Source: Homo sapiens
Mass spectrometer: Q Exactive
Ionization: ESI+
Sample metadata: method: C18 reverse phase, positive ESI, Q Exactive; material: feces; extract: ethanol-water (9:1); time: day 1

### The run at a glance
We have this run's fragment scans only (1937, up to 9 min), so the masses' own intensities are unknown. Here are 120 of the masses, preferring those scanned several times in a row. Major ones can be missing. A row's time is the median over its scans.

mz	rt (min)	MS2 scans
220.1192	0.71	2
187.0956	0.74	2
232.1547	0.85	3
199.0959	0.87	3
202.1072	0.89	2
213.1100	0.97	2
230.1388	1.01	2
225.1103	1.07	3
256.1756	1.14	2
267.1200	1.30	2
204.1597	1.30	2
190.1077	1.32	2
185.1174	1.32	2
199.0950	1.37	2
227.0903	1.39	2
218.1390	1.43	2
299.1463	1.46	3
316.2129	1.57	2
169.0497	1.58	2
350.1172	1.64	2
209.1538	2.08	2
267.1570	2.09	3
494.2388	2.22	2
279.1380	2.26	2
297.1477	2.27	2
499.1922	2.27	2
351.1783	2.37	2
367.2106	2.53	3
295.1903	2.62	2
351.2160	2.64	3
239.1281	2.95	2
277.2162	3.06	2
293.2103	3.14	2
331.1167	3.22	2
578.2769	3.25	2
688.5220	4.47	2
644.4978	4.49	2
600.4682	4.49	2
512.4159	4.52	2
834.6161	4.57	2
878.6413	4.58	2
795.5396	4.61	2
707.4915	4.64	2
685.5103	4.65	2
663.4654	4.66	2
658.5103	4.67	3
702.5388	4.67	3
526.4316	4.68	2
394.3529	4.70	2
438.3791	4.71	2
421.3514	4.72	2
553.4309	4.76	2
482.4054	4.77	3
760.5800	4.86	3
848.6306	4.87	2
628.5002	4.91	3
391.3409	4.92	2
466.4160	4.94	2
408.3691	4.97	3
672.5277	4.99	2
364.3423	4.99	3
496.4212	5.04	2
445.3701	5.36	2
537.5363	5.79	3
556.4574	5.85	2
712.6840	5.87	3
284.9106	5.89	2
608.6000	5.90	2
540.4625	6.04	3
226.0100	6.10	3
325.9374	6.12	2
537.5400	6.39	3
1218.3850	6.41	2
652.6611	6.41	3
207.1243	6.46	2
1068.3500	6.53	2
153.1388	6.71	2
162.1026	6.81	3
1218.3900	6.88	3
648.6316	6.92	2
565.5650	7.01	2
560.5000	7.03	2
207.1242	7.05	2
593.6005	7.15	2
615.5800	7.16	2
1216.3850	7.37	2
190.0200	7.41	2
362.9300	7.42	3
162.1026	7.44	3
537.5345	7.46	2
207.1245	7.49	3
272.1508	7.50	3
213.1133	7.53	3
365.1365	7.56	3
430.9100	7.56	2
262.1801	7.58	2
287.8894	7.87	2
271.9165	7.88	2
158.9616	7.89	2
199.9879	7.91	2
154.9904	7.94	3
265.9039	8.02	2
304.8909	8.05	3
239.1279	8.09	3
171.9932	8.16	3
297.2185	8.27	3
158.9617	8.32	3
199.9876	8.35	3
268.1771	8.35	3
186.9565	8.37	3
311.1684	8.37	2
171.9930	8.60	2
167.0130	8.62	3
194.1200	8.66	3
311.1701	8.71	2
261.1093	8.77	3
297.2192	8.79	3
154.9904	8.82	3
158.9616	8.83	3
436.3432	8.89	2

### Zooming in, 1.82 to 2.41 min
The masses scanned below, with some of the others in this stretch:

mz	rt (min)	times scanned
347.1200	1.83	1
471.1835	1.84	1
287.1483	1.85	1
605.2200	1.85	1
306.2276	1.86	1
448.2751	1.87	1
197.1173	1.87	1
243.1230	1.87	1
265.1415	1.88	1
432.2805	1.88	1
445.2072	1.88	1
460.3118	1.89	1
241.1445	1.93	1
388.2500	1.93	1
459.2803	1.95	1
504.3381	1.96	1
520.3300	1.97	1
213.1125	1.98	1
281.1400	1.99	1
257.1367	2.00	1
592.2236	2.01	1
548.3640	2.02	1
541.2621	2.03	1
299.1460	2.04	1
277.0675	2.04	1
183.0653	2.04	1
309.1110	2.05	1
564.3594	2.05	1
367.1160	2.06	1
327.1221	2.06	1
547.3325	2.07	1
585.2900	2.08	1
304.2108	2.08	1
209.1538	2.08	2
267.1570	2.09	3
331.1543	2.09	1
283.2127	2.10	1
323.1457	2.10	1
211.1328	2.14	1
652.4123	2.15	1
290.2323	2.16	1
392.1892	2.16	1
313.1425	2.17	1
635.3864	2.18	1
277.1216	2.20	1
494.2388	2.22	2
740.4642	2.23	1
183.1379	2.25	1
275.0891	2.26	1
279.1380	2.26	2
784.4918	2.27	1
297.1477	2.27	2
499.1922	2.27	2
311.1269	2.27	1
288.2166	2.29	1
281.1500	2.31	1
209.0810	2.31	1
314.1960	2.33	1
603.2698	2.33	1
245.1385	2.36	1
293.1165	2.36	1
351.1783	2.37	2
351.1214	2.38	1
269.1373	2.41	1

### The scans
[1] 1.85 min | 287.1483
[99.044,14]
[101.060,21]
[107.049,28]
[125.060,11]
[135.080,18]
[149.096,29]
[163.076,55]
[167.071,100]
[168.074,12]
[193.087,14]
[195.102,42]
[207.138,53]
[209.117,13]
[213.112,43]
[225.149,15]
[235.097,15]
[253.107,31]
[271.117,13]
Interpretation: Ion C14H23O6+, likely [M+H]+ of C14H22O6; structure open.
Fragment ions:
  99.044 C5H7O2+
  101.060 C5H9O2+
  107.049 C7H7O+
  125.060 C7H9O2+
  135.080 C9H11O+
  149.096 C10H13O+
  167.071 C9H11O3+
  193.087 C11H13O3+
  195.102 C11H15O3+
  207.138 C13H19O2+
  209.117 C12H17O3+
  213.112 C11H17O4+
  225.149 C13H21O3+
  235.097 C13H15O4+
  253.107 C13H17O5+
  271.117 C13H19O6+

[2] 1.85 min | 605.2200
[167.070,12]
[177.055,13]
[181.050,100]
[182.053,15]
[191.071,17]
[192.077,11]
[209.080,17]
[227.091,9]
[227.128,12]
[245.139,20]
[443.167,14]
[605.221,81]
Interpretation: [M+Na]+ of C28H38O13; a weak lead is Lyoniresinol 9'-glucoside, COc1cc(C2c3c(cc(OC)c(O)c3OC)CC(CO)C2COC2OC(CO)C(O)C(O)C2O)cc(OC)c1O or something close to it. This scan alone may not settle the call.
Fragment ions:
  167.070 C9H11O3+
  177.055 C10H9O3+
  181.050 C9H9O4+
  191.071 C11H11O3+
  209.080 C11H13O4+
  227.091 C11H15O5+
  227.128 C12H19O4+
  245.139 C12H21O5+
  443.167 C22H28NaO8+
  605.221 precursor
Ranked candidates for C28H38O13 [M+Na]+:
  Lyoniresinol 9'-glucoside, COc1cc(C2c3c(cc(OC)c(O)c3OC)CC(CO)C2COC2OC(CO)C(O)C(O)C2O)cc(OC)c1O: 20%
  COc1cc(CC2COC(c3cc(OC)c(O)c(OC)c3)C2COC2OC(CO)C(O)C(O)C2O)cc(OC)c1O: 8%
  Lyoniresinol 9-glucoside, COc1cc(C2c3c(cc(OC)c(O)c3OC)CC(COC3OC(CO)C(O)C(O)C3O)C2CO)cc(OC)c1O: 3%
  not listed: 69%

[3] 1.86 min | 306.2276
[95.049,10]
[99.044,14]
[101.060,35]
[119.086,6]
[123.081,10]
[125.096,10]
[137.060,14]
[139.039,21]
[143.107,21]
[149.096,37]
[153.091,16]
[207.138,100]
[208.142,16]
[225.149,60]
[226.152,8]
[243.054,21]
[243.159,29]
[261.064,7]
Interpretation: Ion C15H32NO5+, likely [M+NH4]+ of C15H28O5; structure open.
Fragment ions:
  95.049 C6H7O+
  99.044 C5H7O2+
  101.060 C5H9O2+
  119.086 C9H11+
  123.081 C8H11O+
  125.096 C8H13O+
  137.060 C8H9O2+
  139.039 C7H7O3+
  143.107 C8H15O2+
  149.096 C10H13O+
  153.091 C9H13O2+
  207.138 C13H19O2+
  225.149 C13H21O3+
  243.159 C13H23O4+

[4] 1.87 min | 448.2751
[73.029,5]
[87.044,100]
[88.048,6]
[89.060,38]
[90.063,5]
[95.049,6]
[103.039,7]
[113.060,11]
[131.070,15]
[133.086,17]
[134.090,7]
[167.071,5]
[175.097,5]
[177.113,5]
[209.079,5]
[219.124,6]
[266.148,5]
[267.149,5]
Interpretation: Best ion formula, uncertain: C18H42NO11+.
Fragment ions:
  73.029 C3H5O2+
  87.044 C4H7O2+
  89.060 C4H9O2+
  95.049 C6H7O+
  103.039 C4H7O3+
  113.060 C6H9O2+
  131.070 C6H11O3+
  133.086 C6H13O3+
  167.071 C9H11O3+
  175.097 C8H15O4+
  177.113 C8H17O4+
  219.124 C10H19O5+

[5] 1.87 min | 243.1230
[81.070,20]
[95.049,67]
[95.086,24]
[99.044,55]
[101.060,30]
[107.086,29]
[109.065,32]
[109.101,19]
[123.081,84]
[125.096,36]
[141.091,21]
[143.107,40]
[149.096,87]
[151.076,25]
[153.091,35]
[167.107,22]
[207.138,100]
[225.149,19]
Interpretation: Ion C12H19O5+, likely [M+H]+ of C12H18O5; structure open.
Fragment ions:
  81.070 C6H9+
  95.049 C6H7O+
  95.086 C7H11+
  99.044 C5H7O2+
  101.060 C5H9O2+
  107.086 C8H11+
  109.065 C7H9O+
  109.101 C8H13+
  123.081 C8H11O+
  125.096 C8H13O+
  141.091 C8H13O2+
  143.107 C8H15O2+
  149.096 C10H13O+
  151.076 C9H11O2+
  153.091 C9H13O2+
  167.107 C10H15O2+

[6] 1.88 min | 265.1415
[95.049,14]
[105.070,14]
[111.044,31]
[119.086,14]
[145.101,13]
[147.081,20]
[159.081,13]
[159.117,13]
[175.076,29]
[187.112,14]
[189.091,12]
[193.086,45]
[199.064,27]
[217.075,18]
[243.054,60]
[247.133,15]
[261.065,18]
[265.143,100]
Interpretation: Best ion formula, uncertain: C13H22NaO4+. This ion alone may not settle the call.

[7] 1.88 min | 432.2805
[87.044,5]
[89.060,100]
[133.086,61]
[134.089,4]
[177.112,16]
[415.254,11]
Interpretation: [M+NH4]+ of C18H38O10, probably Nonaethylene glycol, OCCOCCOCCOCCOCCOCCOCCOCCOCCO. Class: Organooxygen compounds.
Fragment ions:
  87.044 C4H7O2+
  89.060 C4H9O2+
  133.086 C6H13O3+
  177.112 C8H17O4+
  415.254 C18H39O10+
Ranked candidates for C18H38O10 [M+NH4]+:
  Nonaethylene glycol, OCCOCCOCCOCCOCCOCCOCCOCCOCCO: 88%
  not listed: 12%

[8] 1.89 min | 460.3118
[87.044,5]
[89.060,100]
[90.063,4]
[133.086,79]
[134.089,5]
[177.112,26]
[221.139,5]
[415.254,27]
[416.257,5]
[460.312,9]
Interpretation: Tentatively PEG-10EO, CCOCCOCCOCCOCCOCCOCCOCCOCCOCCO (C20H42O10, [M+NH4]+). Class: Organooxygen compounds.
Fragment ions:
  87.044 C4H7O2+
  89.060 C4H9O2+
  133.086 C6H13O3+
  177.112 C8H17O4+
  221.139 C10H21O5+
  415.254 C18H39O10+
  460.312 precursor
Ranked candidates for C20H42O10 [M+NH4]+:
  PEG-10EO, CCOCCOCCOCCOCCOCCOCCOCCOCCOCCO: 55%
  not listed: 45%

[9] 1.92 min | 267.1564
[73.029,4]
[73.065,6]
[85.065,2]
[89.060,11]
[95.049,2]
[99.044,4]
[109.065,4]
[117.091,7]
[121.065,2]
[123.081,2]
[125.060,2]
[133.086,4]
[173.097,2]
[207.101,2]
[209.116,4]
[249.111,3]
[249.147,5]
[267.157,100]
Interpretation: Best ion formula, uncertain: C13H24NaO4+. This scan alone may not settle the call.
Fragment ions:
  73.029 C3H5O2+
  73.065 C4H9O+
  85.065 C5H9O+
  89.060 C4H9O2+
  95.049 C6H7O+
  99.044 C5H7O2+
  109.065 C7H9O+
  117.091 C6H13O2+
  121.065 C8H9O+
  123.081 C8H11O+
  125.060 C7H9O2+
  133.086 C6H13O3+
  207.101 C10H16NaO3+
  249.147 C13H22NaO3+
  267.157 precursor

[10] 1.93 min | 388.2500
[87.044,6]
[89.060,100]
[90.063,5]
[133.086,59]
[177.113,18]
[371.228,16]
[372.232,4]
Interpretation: Small ions: 89.060 C4H9O2+, 87.044 C4H7O2+. Tentative formulas, best first: C20H38NO4S+, score 0.10.

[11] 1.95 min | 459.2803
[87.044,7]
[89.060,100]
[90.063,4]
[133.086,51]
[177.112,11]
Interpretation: [M+H]+ of C20H42O11, probably decaethylene glycol, OCCOCCOCCOCCOCCOCCOCCOCCOCCOCCO.
Fragment ions:
  87.044 C4H7O2+
  89.060 C4H9O2+
  133.086 C6H13O3+
  177.112 C8H17O4+
Ranked candidates for C20H42O11 [M+H]+:
  decaethylene glycol, OCCOCCOCCOCCOCCOCCOCCOCCOCCOCCO: 78%
  not listed: 22%

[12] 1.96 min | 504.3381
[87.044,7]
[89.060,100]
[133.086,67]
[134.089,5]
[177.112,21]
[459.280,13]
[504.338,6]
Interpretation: Tentatively CCOCCOCCOCCOCCOCCOCCOCCOCCOCCOCCO (C22H46O11, [M+NH4]+). Class: Organooxygen compounds.
Fragment ions:
  87.044 C4H7O2+
  89.060 C4H9O2+
  133.086 C6H13O3+
  177.112 C8H17O4+
  459.280 C20H43O11+
  504.338 precursor
Ranked candidates for C22H46O11 [M+NH4]+:
  CCOCCOCCOCCOCCOCCOCCOCCOCCOCCOCCO: 64%
  OCCOCCOCCOCCOCCCCOCCOCCOCCOCCOCCO: 3%
  not listed: 33%

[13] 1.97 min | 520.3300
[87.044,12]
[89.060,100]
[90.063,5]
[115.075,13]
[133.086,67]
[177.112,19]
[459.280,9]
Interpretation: C22H46O12, seen as [M+NH4]+. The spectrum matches undecaethylene glycol, OCCOCCOCCOCCOCCOCCOCCOCCOCCOCCOCCO (MSI level 2).
Fragment ions:
  87.044 C4H7O2+
  89.060 C4H9O2+
  133.086 C6H13O3+
  177.112 C8H17O4+

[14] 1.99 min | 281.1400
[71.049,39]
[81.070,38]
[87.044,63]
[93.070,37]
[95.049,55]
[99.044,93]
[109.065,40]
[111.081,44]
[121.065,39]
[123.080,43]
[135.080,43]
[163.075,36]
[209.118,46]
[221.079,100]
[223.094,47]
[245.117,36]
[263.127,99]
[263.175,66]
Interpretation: Small ions: 93.070 C7H9+, 87.044 C4H7O2+, 81.070 C6H9+, 71.049 C4H7O+.

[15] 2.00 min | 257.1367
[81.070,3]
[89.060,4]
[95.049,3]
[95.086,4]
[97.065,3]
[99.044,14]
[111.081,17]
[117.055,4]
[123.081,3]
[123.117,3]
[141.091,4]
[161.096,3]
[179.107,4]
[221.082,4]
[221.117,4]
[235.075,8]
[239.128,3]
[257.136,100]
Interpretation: Precursor loses H2O to 239.128. Small ions: 123.117 C9H15+, 117.055 C5H9O3+, 95.086 C7H11+, 89.060 C4H9O2+, 81.070 C6H9+.

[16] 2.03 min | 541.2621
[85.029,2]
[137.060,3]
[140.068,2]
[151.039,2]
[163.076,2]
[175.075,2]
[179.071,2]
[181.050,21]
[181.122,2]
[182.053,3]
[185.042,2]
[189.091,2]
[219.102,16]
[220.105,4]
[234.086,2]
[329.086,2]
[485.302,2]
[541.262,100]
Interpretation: Appears at about the same time as scan 13, and together they fit one molecule, C22H46O12, as [M+NH4]+ there and [M+K]+ here. [M+K]+ of C22H46O12, probably undecaethylene glycol, OCCOCCOCCOCCOCCOCCOCCOCCOCCOCCOCCO. This ion alone may not settle the call.
Fragment ions:
  85.029 C4H5O2+
  137.060 C8H9O2+
  151.039 C8H7O3+
  163.076 C10H11O2+
  175.075 C11H11O2+
  179.071 C10H11O3+
  181.050 C9H9O4+
  181.122 C11H17O2+
  189.091 C12H13O2+
  219.102 C13H15O3+
  541.262 precursor

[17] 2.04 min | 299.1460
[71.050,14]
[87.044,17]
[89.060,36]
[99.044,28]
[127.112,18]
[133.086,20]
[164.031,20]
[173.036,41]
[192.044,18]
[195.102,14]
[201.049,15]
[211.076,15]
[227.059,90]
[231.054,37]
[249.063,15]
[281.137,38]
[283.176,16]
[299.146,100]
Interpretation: Best ion formula, uncertain: C13H24NaO6+. This ion alone may not settle the call.

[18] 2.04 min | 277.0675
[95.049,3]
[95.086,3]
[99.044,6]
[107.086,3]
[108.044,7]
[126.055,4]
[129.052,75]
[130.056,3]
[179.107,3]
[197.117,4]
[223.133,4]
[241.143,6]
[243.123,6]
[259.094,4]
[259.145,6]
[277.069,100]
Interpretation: Tentatively 2-[2-(2-hydroxyethoxy)ethoxycarbonyl]benzoic acid, O=C(O)c1ccccc1C(=O)OCCOCCO (C12H14O6, [M+Na]+). This scan alone may not settle the call.
Fragment ions:
  95.049 C6H7O+
  95.086 C7H11+
  99.044 C5H7O2+
  107.086 C8H11+
  129.052 C4H10NaO3+
  277.069 precursor
Ranked candidates for C12H14O6 [M+Na]+:
  2-[2-(2-hydroxyethoxy)ethoxycarbonyl]benzoic acid, O=C(O)c1ccccc1C(=O)OCCOCCO: 50%
  not listed: 50%

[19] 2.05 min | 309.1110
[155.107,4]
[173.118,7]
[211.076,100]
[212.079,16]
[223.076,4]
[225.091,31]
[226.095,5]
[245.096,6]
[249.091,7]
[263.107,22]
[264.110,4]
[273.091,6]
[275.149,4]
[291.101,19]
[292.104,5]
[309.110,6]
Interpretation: Ion C19H17O4+, likely [M+H]+ of C19H16O4; structure open.
Fragment ions:
  211.076 C14H11O2+
  223.076 C15H11O2+
  225.091 C15H13O2+
  245.096 C18H13O+
  249.091 C17H13O2+
  263.107 C18H15O2+
  273.091 C19H13O2+
  291.101 C19H15O3+
  309.110 precursor
Ranked candidates for C19H16O4 [M+H]+:
  O=C1C=Cc2ccc(O)c(c2)-c2cc(ccc2O)CCC(=O)C1 (in silico): 13%
  O=C1C=CC(=O)Cc2ccc(O)c(c2)-c2cc(ccc2O)CC1 (in silico): 4%
  not listed: 83%

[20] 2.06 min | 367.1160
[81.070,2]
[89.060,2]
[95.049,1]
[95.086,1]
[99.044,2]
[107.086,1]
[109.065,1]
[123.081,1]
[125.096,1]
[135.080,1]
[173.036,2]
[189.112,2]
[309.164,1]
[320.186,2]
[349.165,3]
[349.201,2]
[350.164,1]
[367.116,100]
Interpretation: Ion C19H20NaO6+, likely [M+Na]+ of C19H20O6; structure open. This ion alone may not settle the call.
Fragment ions:
  81.070 C6H9+
  89.060 C4H9O2+
  95.049 C6H7O+
  95.086 C7H11+
  99.044 C5H7O2+
  107.086 C8H11+
  109.065 C7H9O+
  123.081 C8H11O+
  125.096 C8H13O+
  135.080 C9H11O+
  367.116 precursor

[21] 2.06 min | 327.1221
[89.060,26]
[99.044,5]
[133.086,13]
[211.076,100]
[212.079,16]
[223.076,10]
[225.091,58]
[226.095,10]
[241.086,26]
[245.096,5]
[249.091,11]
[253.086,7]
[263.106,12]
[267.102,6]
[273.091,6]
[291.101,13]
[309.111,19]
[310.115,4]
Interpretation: Ion C19H19O5+, likely [M+H]+ of C19H18O5; structure open.
Fragment ions:
  99.044 C5H7O2+
  211.076 C14H11O2+
  223.076 C15H11O2+
  225.091 C15H13O2+
  241.086 C15H13O3+
  245.096 C18H13O+
  249.091 C17H13O2+
  253.086 C16H13O3+
  263.106 C18H15O2+
  267.102 C17H15O3+
  273.091 C19H13O2+
  291.101 C19H15O3+
  309.111 C19H17O4+
Ranked candidates for C19H18O5 [M+H]+:
  O=C1CCc2ccc(O)c(c2)-c2cc(ccc2O)CCC(=O)C1O: 11%
  not listed: 89%

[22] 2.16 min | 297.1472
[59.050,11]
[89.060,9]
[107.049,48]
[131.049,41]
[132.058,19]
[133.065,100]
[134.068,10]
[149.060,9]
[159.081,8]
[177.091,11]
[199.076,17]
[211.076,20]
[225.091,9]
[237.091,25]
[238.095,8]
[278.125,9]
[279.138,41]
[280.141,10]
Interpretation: Best ion formula, uncertain: C19H21O3+. This scan alone may not settle the call.
Fragment ions:
  59.050 C3H7O+
  107.049 C7H7O+
  131.049 C9H7O+
  132.058 C9H8O+•
  133.065 C9H9O+
  149.060 C9H9O2+
  159.081 C11H11O+
  177.091 C11H13O2+
  199.076 C13H11O2+
  211.076 C14H11O2+
  225.091 C15H13O2+
  237.091 C16H13O2+
  279.138 C19H19O2+
Ranked candidates for C19H20O3 [M+H]+:
  acerogenin C, O=C1CCCCc2ccc(O)c(c2)Oc2ccc(cc2)CC1: 7%
  Acerogenin L, O=C1CCCCc2ccc(cc2)Oc2cc(ccc2O)CC1: 5%
  not listed: 88%

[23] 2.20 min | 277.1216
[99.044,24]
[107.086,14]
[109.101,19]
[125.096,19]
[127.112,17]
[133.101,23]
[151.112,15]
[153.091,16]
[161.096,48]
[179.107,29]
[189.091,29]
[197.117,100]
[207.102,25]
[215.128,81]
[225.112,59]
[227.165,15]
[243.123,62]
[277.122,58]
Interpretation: Composition C19H17O2+; not identified further. This ion alone may not settle the call.

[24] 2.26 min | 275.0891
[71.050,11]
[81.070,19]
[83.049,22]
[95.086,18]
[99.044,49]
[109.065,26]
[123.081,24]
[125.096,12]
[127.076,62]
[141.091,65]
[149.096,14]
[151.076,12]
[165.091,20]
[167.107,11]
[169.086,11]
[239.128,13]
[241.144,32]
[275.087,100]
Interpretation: Small ions: 95.086 C7H11+, 81.070 C6H9+, 71.050 C4H7O+.

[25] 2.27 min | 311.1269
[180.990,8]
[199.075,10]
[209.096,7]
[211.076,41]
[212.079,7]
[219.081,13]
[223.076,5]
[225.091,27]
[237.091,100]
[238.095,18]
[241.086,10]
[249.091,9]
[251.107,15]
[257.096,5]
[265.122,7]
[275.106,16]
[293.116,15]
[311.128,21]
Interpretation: Ion C19H19O4+, likely [M+H]+ of C19H18O4; structure open.
Fragment ions:
  199.075 C13H11O2+
  209.096 C15H13O+
  211.076 C14H11O2+
  219.081 C16H11O+
  223.076 C15H11O2+
  225.091 C15H13O2+
  237.091 C16H13O2+
  241.086 C15H13O3+
  249.091 C17H13O2+
  251.107 C17H15O2+
  257.096 C19H13O+
  265.122 C18H17O2+
  275.106 C19H15O2+
  293.116 C19H17O3+
  311.128 precursor
Ranked candidates for C19H18O4 [M+H]+:
  O=C1CCc2ccc(O)c(c2)-c2cc(ccc2O)CCC2OC12: 18%
  O=C1C=CCCc2ccc(O)c(c2)-c2cc(ccc2O)CC1O: 7%
  O=C1Cc2ccc(O)c(c2)-c2cc(ccc2O)CCCC2OC12: 5%
  O=C1C=CC(O)Cc2ccc(O)c(c2)-c2cc(ccc2O)CC1: 3%
  not listed: 67%

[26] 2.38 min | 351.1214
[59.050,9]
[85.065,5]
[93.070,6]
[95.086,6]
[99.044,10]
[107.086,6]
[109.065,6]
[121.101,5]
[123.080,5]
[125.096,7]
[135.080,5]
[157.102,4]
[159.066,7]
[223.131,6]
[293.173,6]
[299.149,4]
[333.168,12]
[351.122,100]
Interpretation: Best ion formula, uncertain: C19H20NaO5+. This ion alone may not settle the call.
Fragment ions:
  59.050 C3H7O+
  85.065 C5H9O+
  93.070 C7H9+
  95.086 C7H11+
  99.044 C5H7O2+
  107.086 C8H11+
  109.065 C7H9O+
  121.101 C9H13+
  123.080 C8H11O+
  125.096 C8H13O+
  135.080 C9H11O+
  157.102 C12H13+
  159.066 C7H11O4+
  351.122 precursor

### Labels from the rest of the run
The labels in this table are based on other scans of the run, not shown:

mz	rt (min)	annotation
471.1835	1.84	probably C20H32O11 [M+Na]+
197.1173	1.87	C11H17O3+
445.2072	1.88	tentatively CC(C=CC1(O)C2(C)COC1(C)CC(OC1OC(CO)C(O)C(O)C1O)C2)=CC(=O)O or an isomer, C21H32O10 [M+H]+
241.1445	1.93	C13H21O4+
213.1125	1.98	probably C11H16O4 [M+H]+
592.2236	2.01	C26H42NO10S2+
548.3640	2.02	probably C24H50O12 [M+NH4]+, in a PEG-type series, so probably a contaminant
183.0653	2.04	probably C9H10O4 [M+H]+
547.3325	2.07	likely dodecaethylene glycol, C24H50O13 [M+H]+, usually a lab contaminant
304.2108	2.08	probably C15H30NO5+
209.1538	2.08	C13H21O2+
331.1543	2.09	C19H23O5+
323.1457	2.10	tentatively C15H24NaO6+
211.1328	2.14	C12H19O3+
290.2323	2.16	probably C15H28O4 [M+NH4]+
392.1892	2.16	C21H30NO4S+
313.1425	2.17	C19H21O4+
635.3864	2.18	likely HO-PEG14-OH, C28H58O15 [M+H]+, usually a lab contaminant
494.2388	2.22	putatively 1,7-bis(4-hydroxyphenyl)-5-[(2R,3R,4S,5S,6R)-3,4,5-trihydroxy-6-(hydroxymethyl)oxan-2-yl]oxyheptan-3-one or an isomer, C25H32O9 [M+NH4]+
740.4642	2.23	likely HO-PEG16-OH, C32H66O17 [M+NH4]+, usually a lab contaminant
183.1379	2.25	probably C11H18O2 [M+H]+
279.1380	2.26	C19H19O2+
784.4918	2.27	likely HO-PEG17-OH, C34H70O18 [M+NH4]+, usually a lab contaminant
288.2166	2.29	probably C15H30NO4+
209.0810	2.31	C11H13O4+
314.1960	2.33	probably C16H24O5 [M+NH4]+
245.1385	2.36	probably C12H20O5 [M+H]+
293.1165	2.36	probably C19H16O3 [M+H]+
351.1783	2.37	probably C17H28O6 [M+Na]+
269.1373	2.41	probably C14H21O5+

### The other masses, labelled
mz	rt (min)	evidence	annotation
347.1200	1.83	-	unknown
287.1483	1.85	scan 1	probably C14H22O6 [M+H]+
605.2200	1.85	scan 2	tentatively Lyoniresinol 9'-glucoside or an isomer, C28H38O13 [M+Na]+
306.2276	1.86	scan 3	probably C15H28O5 [M+NH4]+
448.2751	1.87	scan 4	tentatively C18H42NO11+
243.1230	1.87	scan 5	probably C12H18O5 [M+H]+
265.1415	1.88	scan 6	tentatively C13H22NaO4+
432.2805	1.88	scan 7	likely Nonaethylene glycol, C18H38O10 [M+NH4]+, usually a lab contaminant
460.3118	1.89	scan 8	tentatively PEG-10EO, C20H42O10 [M+NH4]+, usually a lab contaminant
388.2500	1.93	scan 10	unknown
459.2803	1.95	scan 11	likely decaethylene glycol, C20H42O11 [M+H]+, usually a lab contaminant
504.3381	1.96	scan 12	tentatively CCOCCOCCOCCOCCOCCOCCOCCOCCOCCOCCO, C22H46O11 [M+NH4]+, usually a lab contaminant
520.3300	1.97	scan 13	putatively undecaethylene glycol, C22H46O12 [M+NH4]+, usually a lab contaminant
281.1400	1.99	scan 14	unknown
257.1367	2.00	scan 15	unknown
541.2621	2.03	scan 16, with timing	probably [M+K]+ of the molecule that gives 520.3300 (putatively undecaethylene glycol), usually a lab contaminant
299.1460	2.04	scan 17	tentatively C13H24NaO6+
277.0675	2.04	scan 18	tentatively 2-[2-(2-hydroxyethoxy)ethoxycarbonyl]benzoic acid, C12H14O6 [M+Na]+, usually a lab contaminant
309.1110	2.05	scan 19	probably C19H16O4 [M+H]+
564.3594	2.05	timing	probably [M+NH4]+ of the molecule that gives 547.3325 (likely dodecaethylene glycol), usually a lab contaminant
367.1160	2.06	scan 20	probably C19H20O6 [M+Na]+
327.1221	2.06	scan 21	probably C19H18O5 [M+H]+
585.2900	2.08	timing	probably [M+K]+ of the molecule that gives 547.3325 (likely dodecaethylene glycol), usually a lab contaminant
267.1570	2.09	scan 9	tentatively C13H24NaO4+
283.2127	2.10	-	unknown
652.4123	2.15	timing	probably [M+NH4]+ of the molecule that gives 635.3864 (likely HO-PEG14-OH), usually a lab contaminant
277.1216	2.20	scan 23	probably C19H17O2+
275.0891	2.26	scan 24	unknown
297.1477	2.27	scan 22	tentatively C19H21O3+
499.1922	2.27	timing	probably [M+Na]+ of the molecule that gives 494.2388 (C25H32O9)
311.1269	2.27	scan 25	probably C19H18O4 [M+H]+
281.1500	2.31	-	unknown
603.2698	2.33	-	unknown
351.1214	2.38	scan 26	tentatively C19H20NaO5+

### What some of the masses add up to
- At 1.97 min, 2 masses probably come from one molecule, putatively undecaethylene glycol (C22H46O12), usually a lab contaminant: 520.3300 [M+NH4]+ and 541.2621 [M+K]+.
- At 2.07 min, 3 masses probably come from one molecule, likely dodecaethylene glycol (C24H50O13), usually a lab contaminant: 547.3325 [M+H]+, 564.3594 [M+NH4]+ and 585.2900 [M+K]+.
- At 2.18 min, 2 masses probably come from one molecule, likely HO-PEG14-OH (C28H58O15), usually a lab contaminant: 635.3864 [M+H]+ and 652.4123 [M+NH4]+.
- At 2.22 min, 2 masses probably come from one molecule, putatively 1,7-bis(4-hydroxyphenyl)-5-[(2R,3R,4S,5S,6R)-3,4,5-trihydroxy-6-(hydroxymethyl)oxan-2-yl]oxyheptan-3-one or an isomer (C25H32O9): 494.2388 [M+NH4]+ and 499.1922 [M+Na]+.